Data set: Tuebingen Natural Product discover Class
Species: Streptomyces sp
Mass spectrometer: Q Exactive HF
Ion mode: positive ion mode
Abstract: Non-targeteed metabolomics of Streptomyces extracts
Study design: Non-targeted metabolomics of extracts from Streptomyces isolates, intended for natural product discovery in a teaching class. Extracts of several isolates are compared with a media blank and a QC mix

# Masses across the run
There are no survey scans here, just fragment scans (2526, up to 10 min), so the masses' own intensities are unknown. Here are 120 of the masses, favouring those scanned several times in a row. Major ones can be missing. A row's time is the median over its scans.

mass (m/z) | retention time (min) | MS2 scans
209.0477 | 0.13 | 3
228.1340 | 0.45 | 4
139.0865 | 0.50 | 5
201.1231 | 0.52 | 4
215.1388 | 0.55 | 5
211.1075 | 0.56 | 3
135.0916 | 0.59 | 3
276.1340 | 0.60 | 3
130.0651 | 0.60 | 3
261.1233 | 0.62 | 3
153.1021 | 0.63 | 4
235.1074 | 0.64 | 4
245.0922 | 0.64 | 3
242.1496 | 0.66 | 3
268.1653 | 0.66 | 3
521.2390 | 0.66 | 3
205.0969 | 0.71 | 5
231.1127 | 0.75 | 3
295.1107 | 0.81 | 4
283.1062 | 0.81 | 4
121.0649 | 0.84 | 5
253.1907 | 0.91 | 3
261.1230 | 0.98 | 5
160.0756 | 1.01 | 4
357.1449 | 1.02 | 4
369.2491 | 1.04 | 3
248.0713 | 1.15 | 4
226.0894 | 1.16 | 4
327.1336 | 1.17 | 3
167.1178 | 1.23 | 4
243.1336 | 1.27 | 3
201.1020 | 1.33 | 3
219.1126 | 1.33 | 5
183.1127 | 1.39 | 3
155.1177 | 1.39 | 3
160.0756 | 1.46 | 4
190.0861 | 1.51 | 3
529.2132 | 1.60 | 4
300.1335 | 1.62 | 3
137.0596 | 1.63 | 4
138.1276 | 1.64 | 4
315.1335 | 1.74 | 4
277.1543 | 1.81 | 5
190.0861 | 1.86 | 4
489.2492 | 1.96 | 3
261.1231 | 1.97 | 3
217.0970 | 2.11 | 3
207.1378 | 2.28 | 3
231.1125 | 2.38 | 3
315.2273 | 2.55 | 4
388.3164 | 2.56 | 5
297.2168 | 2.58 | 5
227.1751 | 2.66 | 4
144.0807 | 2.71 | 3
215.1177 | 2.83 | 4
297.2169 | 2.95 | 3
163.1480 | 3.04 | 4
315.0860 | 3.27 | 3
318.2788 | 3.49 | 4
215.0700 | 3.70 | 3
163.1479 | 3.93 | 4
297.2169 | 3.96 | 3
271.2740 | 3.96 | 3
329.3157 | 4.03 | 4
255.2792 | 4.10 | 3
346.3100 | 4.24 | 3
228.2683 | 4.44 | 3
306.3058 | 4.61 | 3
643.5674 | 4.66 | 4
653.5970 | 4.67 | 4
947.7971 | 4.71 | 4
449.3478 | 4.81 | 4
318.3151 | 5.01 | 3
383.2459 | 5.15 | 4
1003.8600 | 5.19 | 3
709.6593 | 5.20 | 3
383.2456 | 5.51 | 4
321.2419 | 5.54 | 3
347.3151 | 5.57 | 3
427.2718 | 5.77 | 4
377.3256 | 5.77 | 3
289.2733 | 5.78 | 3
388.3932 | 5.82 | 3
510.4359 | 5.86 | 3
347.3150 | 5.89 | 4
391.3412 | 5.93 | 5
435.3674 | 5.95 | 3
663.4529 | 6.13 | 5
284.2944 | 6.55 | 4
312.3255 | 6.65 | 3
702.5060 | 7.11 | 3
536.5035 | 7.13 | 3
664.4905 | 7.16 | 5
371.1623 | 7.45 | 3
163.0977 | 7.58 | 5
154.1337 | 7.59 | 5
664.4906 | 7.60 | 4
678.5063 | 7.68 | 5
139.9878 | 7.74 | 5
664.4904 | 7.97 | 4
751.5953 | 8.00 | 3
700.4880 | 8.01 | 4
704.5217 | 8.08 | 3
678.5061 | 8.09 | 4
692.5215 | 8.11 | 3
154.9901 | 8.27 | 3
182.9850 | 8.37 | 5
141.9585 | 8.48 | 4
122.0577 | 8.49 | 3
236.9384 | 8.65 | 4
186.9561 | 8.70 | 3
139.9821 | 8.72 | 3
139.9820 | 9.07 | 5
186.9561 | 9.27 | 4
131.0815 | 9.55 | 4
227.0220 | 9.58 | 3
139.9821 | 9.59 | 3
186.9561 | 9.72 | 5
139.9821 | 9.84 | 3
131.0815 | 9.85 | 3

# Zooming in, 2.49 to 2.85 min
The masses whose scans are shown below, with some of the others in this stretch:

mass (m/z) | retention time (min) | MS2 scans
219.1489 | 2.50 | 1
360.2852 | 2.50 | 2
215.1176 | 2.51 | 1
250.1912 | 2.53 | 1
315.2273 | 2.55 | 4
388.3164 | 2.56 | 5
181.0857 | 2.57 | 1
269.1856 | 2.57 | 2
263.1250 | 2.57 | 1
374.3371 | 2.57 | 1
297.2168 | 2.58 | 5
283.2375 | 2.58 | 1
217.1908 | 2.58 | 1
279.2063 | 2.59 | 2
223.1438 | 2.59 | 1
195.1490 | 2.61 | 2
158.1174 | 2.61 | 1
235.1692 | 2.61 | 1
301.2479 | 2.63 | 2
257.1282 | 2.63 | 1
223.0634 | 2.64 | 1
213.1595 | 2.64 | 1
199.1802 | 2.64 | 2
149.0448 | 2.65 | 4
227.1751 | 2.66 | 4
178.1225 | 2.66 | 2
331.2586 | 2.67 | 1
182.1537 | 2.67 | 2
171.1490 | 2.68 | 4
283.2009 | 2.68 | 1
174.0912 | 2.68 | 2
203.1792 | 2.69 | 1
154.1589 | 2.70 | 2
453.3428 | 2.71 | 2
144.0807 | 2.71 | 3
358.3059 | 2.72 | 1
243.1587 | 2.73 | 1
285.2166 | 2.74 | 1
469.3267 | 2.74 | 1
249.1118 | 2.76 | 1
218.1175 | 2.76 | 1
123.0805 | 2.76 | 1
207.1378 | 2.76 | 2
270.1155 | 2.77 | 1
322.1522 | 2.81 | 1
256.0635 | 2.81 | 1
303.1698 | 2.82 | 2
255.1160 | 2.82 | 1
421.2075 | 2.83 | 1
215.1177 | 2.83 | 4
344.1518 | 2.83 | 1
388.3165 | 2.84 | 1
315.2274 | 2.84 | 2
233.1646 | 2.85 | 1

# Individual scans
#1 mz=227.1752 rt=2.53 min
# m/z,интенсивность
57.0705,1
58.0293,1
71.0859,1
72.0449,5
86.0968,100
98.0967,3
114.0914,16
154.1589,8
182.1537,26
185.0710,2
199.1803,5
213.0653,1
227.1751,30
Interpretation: The ion is C12H23N2O2+. (p = 1.00). Likely class: Carboxylic acids and derivatives.
Fragment ions: 72.0449 = C3H6NO+; 86.0968 = C5H12N+; 114.0914 = C6H12NO+; 154.1589 = C10H20N+; 182.1537 = C11H20NO+; 199.1803 = C11H23N2O+; 227.1751 = C12H23N2O2+ (precursor)

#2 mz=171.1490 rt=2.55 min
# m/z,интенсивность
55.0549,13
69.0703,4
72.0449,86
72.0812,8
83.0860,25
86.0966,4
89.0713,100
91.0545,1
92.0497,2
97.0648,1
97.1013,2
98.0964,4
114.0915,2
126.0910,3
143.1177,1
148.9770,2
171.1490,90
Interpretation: C9H19N2O+; most likely C9H18N2O as [M+H]+. No structure assigned. (p = 0.94).
Fragment ions: 55.0549 = C4H7+; 72.0449 = C3H6NO+; 72.0812 = C4H10N+; 83.0860 = C6H11+; 89.0713 = C3H9N2O+; 171.1490 = C9H19N2O+ (precursor)
Structure candidates for C9H18N2O [M+H]+, most likely first: 3-Cyclohexyl-1,1-dimethylurea, CN(C)C(=O)NC1CCCCC1 0.38; other 0.62

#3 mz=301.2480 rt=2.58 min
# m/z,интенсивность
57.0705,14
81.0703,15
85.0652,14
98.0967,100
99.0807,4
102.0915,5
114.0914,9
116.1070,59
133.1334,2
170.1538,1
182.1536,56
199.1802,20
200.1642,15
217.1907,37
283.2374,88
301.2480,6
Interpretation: The ion is C16H33N2O3+. (p = 1.00).
Fragment ions: 57.0705 = C4H9+; 81.0703 = C6H9+; 85.0652 = C5H9O+; 98.0967 = C6H12N+; 102.0915 = C5H12NO+; 114.0914 = C6H12NO+; 116.1070 = C6H14NO+; 182.1536 = C11H20NO+; 199.1802 = C11H23N2O+; 200.1642 = C11H22NO2+; 217.1907 = C11H25N2O2+; 283.2374 = C16H31N2O2+; 301.2480 = C16H33N2O3+ (precursor)

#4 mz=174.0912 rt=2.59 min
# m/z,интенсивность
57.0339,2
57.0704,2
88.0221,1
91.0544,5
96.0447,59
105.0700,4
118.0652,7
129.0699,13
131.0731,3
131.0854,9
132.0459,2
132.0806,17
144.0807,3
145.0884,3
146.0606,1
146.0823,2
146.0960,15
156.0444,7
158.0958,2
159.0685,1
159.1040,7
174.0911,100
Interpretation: The ion is C11H12NO+. (p = 1.00).
Fragment ions: 91.0544 = C7H7+; 96.0447 = C5H6NO+; 105.0700 = C8H9+; 118.0652 = C8H8N+; 129.0699 = C10H9+; 131.0854 = C10H11+; 132.0806 = C9H10N+; 144.0807 = C10H10N+; 146.0960 = C10H12N+; 174.0911 = C11H12NO+ (precursor)

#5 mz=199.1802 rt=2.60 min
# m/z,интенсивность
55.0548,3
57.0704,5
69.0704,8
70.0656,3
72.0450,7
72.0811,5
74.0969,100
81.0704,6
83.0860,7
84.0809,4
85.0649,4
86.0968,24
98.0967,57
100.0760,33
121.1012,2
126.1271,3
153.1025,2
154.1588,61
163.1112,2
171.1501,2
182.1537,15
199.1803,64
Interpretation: The ion is C11H23N2O+. May be an in-source fragment. (p = 0.98).
Fragment ions: 57.0704 = C4H9+; 69.0704 = C5H9+; 72.0450 = C3H6NO+; 72.0811 = C4H10N+; 74.0969 = C4H12N+; 81.0704 = C6H9+; 83.0860 = C6H11+; 85.0649 = C5H9O+; 86.0968 = C5H12N+; 98.0967 = C6H12N+; 100.0760 = C5H10NO+; 154.1588 = C10H20N+; 182.1537 = C11H20NO+; 199.1803 = C11H23N2O+ (precursor)

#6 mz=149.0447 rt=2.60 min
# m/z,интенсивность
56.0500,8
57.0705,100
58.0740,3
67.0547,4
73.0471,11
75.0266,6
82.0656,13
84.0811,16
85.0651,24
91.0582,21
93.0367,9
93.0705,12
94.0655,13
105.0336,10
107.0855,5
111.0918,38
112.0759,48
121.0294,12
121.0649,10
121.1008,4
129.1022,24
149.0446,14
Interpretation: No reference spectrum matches. No formula scored well. Fragments with one fitting formula: 94.0655 C6H8N+, 82.0656 C5H8N+.

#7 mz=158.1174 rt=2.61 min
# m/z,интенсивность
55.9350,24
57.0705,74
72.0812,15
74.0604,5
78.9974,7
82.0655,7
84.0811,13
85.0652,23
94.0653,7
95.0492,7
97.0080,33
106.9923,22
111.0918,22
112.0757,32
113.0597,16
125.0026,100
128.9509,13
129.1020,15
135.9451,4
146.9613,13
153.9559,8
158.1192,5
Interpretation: Best ion formula, uncertain: C8H16NO2+.

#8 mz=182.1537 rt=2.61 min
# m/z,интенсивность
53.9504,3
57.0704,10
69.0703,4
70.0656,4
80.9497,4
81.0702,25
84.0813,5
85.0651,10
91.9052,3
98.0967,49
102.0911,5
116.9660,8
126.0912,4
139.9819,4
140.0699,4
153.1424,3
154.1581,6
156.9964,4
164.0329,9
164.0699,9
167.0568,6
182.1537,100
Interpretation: C11H20NO+; most likely C11H19NO as [M+H]+. No structure assigned. (p = 0.80).
Fragment ions: 57.0704 = C4H9+; 69.0703 = C5H9+; 70.0656 = C4H8N+; 81.0702 = C6H9+; 84.0813 = C5H10N+; 85.0651 = C5H9O+; 98.0967 = C6H12N+; 102.0911 = C5H12NO+; 126.0912 = C7H12NO+; 182.1537 = C11H20NO+ (precursor)

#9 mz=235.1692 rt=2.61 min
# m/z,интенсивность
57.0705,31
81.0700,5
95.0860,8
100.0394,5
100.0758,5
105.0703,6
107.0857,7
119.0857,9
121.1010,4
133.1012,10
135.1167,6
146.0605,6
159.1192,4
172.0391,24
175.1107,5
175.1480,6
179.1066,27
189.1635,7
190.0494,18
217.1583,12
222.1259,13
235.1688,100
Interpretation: The ion is C15H23O2+. (p = 1.00).
Fragment ions: 57.0705 = C4H9+; 81.0700 = C6H9+; 95.0860 = C7H11+; 105.0703 = C8H9+; 107.0857 = C8H11+; 119.0857 = C9H11+; 121.1010 = C9H13+; 133.1012 = C10H13+; 135.1167 = C10H15+; 175.1480 = C13H19+; 179.1066 = C11H15O2+; 189.1635 = C14H21+; 217.1583 = C15H21O+; 235.1688 = C15H23O2+ (precursor)

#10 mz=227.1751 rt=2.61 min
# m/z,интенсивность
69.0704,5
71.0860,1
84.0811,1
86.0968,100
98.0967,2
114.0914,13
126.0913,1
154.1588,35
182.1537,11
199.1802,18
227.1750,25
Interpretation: [M+H]+ of C12H22N2O2; a weak lead is Cyclo(L-leucyl-leucyl), CC(C)CC1NC(=O)C(CC(C)C)NC1=O or something close to it. (p = 0.51). Likely class: Carboxylic acids and derivatives.
Fragment ions: 69.0704 = C5H9+; 86.0968 = C5H12N+; 114.0914 = C6H12NO+; 154.1588 = C10H20N+; 182.1537 = C11H20NO+; 199.1802 = C11H23N2O+; 227.1750 = C12H23N2O2+ (precursor)

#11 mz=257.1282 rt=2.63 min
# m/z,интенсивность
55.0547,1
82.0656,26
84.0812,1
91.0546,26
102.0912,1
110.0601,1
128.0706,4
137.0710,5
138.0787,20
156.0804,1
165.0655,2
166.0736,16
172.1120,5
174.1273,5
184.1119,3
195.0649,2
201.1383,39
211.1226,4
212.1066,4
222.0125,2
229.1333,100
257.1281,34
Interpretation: The ion is C15H17N2O2+. (p = 0.99). Likely class: Carboxylic acids and derivatives.
Fragment ions: 82.0656 = C5H8N+; 91.0546 = C7H7+; 128.0706 = C6H10NO2+; 137.0710 = C7H9N2O+; 138.0787 = C7H10N2O+•; 166.0736 = C8H10N2O2+•; 172.1120 = C12H14N+; 174.1273 = C12H16N+; 201.1383 = C13H17N2+; 211.1226 = C14H15N2+; 229.1333 = C14H17N2O+; 257.1281 = C15H17N2O2+ (precursor)

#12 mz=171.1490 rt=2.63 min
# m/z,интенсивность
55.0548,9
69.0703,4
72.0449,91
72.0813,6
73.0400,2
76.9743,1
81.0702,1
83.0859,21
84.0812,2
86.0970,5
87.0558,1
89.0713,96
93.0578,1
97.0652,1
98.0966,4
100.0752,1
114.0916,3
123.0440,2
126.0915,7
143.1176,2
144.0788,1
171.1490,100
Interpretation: C9H19N2O+; most likely C9H18N2O as [M+H]+. No structure assigned. (p = 0.94).
Fragment ions: 55.0548 = C4H7+; 69.0703 = C5H9+; 72.0449 = C3H6NO+; 72.0813 = C4H10N+; 83.0859 = C6H11+; 86.0970 = C5H12N+; 89.0713 = C3H9N2O+; 126.0915 = C7H12NO+; 171.1490 = C9H19N2O+ (precursor)
Structure candidates for C9H18N2O [M+H]+, most likely first: 3-Cyclohexyl-1,1-dimethylurea, CN(C)C(=O)NC1CCCCC1 0.38; other 0.62

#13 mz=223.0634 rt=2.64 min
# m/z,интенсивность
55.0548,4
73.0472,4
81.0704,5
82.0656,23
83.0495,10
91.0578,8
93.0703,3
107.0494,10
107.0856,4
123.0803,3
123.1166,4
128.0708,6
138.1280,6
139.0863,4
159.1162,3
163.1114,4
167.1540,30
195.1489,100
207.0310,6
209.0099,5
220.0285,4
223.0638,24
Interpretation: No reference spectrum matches. No formula scored well. Fragments with one fitting formula: 107.0494 C7H7O+, 83.0495 C5H7O+, 82.0656 C5H8N+, 81.0704 C6H9+.

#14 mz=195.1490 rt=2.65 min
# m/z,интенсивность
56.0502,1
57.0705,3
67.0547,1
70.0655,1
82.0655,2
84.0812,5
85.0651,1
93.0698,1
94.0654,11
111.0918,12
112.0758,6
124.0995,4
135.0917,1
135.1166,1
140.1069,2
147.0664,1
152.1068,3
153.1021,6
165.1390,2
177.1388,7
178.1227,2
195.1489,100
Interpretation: The ion is C11H19N2O+. (p = 0.99).
Fragment ions: 56.0502 = C3H6N+; 57.0705 = C4H9+; 67.0547 = C5H7+; 70.0655 = C4H8N+; 82.0655 = C5H8N+; 84.0812 = C5H10N+; 85.0651 = C5H9O+; 93.0698 = C7H9+; 94.0654 = C6H8N+; 111.0918 = C6H11N2+; 112.0758 = C6H10NO+; 135.0917 = C8H11N2+; 135.1166 = C10H15+; 140.1069 = C8H14NO+; 152.1068 = C9H14NO+; 153.1021 = C8H13N2O+; 165.1390 = C10H17N2+; 177.1388 = C11H17N2+; 178.1227 = C11H16NO+; 195.1489 = C11H19N2O+ (precursor)

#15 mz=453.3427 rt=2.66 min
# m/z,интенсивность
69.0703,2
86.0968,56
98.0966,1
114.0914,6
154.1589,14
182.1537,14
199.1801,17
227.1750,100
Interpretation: Appears at about the same time as scan 10, and the two masses fit one molecule, C12H22N2O2, as [M+H]+ there and [2M+H]+ here. So this ion is probably C24H45N4O4+.
Fragment ions: 86.0968 = C5H12N+; 114.0914 = C6H12NO+; 154.1589 = C10H20N+; 182.1537 = C11H20NO+; 199.1801 = C11H23N2O+; 227.1750 = C12H23N2O2+

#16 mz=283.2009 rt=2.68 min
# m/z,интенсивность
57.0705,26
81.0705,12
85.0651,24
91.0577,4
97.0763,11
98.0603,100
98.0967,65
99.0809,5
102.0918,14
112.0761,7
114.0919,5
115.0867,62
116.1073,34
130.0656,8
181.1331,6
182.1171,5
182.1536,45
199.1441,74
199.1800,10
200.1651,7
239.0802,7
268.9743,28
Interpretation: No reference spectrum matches. Ranked ion formulas (unconfirmed): C15H27N2O3+, score 0.39. Fragments with one fitting formula: 116.1073 C6H14NO+, 115.0867 C5H11N2O+, 112.0761 C6H10NO+, 102.0918 C5H12NO+, 98.0967 C6H12N+, 98.0603 C5H8NO+, 97.0763 C5H9N2+, 85.0651 C5H9O+.

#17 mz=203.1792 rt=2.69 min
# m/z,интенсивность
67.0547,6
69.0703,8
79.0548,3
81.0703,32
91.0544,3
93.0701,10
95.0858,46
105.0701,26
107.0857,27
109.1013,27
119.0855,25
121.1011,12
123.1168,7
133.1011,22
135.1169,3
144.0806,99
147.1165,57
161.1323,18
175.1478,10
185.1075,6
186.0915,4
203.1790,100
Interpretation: The ion is C15H23+. (p = 1.00).
Fragment ions: 67.0547 = C5H7+; 69.0703 = C5H9+; 81.0703 = C6H9+; 93.0701 = C7H9+; 95.0858 = C7H11+; 105.0701 = C8H9+; 107.0857 = C8H11+; 109.1013 = C8H13+; 119.0855 = C9H11+; 121.1011 = C9H13+; 123.1168 = C9H15+; 133.1011 = C10H13+; 147.1165 = C11H15+; 161.1323 = C12H17+; 175.1478 = C13H19+; 203.1790 = C15H23+ (precursor)

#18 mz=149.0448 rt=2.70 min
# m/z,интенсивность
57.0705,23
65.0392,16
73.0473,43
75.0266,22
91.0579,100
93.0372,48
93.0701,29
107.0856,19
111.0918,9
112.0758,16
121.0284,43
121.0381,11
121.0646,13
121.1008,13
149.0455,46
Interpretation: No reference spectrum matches. No formula scored well.

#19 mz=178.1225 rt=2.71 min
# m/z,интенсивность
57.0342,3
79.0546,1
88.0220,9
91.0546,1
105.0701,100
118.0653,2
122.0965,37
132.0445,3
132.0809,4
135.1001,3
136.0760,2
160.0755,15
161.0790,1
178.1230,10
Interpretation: Likely N-Phenethylpropionamide, CCC(=O)NCCc1ccccc1 (C11H15NO, [M+H]+). (p = 0.75).
Fragment ions: 105.0701 = C8H9+ (piece *CCc1ccccc1); 122.0965 = C8H12N+ (piece *NCCc1ccccc1); 132.0809 = C9H10N+; 178.1230 = C11H16NO+ (precursor)
Structure candidates for C11H15NO [M+H]+, most likely first: N-Phenethylpropionamide, CCC(=O)NCCc1ccccc1 0.75; other 0.25

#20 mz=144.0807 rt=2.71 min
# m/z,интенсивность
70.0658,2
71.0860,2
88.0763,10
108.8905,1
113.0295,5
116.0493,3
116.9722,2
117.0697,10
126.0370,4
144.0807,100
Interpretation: The ion is C10H10N+.

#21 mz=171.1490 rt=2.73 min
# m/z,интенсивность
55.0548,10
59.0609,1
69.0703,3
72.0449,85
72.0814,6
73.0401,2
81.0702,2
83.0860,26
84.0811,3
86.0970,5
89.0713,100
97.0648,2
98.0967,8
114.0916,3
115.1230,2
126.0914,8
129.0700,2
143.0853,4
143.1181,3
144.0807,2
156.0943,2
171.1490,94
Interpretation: C9H19N2O+; most likely C9H18N2O as [M+H]+. No structure assigned. (p = 0.94).
Fragment ions: 55.0548 = C4H7+; 72.0449 = C3H6NO+; 72.0814 = C4H10N+; 83.0860 = C6H11+; 86.0970 = C5H12N+; 89.0713 = C3H9N2O+; 98.0967 = C6H12N+; 126.0914 = C7H12NO+; 171.1490 = C9H19N2O+ (precursor)
Structure candidates for C9H18N2O [M+H]+, most likely first: 3-Cyclohexyl-1,1-dimethylurea, CN(C)C(=O)NC1CCCCC1 0.38; other 0.62

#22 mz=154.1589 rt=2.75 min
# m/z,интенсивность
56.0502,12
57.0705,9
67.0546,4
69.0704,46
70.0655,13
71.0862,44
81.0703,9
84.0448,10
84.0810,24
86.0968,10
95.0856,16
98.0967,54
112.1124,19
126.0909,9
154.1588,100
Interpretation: The ion is C10H20N+. (p = 1.00).
Fragment ions: 56.0502 = C3H6N+; 57.0705 = C4H9+; 67.0546 = C5H7+; 69.0704 = C5H9+; 70.0655 = C4H8N+; 71.0862 = C5H11+; 81.0703 = C6H9+; 84.0810 = C5H10N+; 86.0968 = C5H12N+; 95.0856 = C7H11+; 98.0967 = C6H12N+; 112.1124 = C7H14N+; 154.1588 = C10H20N+ (precursor)

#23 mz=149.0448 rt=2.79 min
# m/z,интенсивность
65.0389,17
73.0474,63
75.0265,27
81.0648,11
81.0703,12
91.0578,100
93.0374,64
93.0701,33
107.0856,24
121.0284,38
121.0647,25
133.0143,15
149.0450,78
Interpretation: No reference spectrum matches. No formula scored well.

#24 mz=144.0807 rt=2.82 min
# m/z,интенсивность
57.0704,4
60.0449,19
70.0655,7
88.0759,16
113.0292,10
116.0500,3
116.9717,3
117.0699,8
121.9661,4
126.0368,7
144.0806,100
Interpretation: The ion is C10H10N+.

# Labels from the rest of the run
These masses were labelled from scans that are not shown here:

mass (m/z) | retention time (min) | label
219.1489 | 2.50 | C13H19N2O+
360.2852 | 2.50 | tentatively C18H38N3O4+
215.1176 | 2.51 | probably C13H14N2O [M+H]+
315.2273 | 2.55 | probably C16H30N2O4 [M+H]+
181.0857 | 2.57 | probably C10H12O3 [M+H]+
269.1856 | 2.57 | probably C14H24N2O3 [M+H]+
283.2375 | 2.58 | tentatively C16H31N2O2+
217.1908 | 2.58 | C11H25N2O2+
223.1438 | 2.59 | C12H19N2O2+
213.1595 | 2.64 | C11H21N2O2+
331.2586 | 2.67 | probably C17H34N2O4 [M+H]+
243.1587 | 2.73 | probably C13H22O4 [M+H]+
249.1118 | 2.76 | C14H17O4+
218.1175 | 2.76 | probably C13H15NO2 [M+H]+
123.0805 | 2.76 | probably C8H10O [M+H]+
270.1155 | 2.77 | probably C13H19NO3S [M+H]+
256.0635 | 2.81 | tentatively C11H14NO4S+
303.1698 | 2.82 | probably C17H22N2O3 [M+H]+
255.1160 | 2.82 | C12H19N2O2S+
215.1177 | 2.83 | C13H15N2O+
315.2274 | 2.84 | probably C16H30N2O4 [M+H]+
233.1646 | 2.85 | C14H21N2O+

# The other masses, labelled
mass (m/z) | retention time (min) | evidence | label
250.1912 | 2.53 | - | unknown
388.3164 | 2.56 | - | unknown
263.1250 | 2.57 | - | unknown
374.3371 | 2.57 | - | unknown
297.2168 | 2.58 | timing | probably [M+H-H2O]+ of the molecule that gives 315.2273 (C16H30N2O4)
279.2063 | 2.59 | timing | probably [M+H-2H2O]+ of the molecule that gives 315.2273 (C16H30N2O4)
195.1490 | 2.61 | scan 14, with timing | probably [M+NH4]+ of the molecule that gives 178.1225 (likely N-Phenethylpropionamide)
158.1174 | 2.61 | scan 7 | tentatively C8H16NO2+
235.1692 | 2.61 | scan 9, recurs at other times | C15H23O2+ (perhaps background, or a peak's tail)
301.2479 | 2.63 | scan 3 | C16H33N2O3+
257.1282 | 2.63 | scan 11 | C15H17N2O2+
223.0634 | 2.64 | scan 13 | unknown
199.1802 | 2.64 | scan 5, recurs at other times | C11H23N2O+ (perhaps background, or a peak's tail)
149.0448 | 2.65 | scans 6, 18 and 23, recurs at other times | unknown (perhaps background, or a peak's tail)
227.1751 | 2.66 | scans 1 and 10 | tentatively Cyclo(L-leucyl-leucyl) or an isomer, C12H22N2O2 [M+H]+
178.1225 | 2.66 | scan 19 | likely N-Phenethylpropionamide, C11H15NO [M+H]+
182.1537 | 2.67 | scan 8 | probably C11H19NO [M+H]+
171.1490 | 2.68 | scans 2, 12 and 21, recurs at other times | probably C9H18N2O [M+H]+ (perhaps background, or a peak's tail)
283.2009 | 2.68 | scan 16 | unknown
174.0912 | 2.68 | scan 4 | C11H12NO+
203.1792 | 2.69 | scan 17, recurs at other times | C15H23+ (perhaps background, or a peak's tail)
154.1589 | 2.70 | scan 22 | C10H20N+
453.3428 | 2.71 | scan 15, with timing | probably [2M+H]+ of the molecule that gives 227.1751 (tentatively Cyclo(L-leucyl-leucyl) or an isomer)
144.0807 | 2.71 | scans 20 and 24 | probably C10H10N+
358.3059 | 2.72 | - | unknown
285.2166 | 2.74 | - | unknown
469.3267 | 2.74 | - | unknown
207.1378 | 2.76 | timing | probably [M+H-2H2O]+ of the molecule that gives 243.1587 (C13H22O4)
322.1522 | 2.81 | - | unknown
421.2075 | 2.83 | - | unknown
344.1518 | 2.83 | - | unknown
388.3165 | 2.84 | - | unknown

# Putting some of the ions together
- At 2.55 min, 3 masses probably come from one molecule, C16H30N2O4: 315.2273 [M+H]+, 297.2168 [M+H-H2O]+ and 279.2063 [M+H-2H2O]+.
- At 2.66 min, 2 masses probably come from one molecule, tentatively Cyclo(L-leucyl-leucyl) or an isomer (C12H22N2O2): 227.1751 [M+H]+ and 453.3428 [2M+H]+.
- At 2.66 min, 2 masses probably come from one molecule, likely N-Phenethylpropionamide (C11H15NO): 178.1225 [M+H]+ and 195.1490 [M+NH4]+.
- At 2.73 min, 2 masses probably come from one molecule, C13H22O4: 243.1587 [M+H]+ and 207.1378 [M+H-2H2O]+.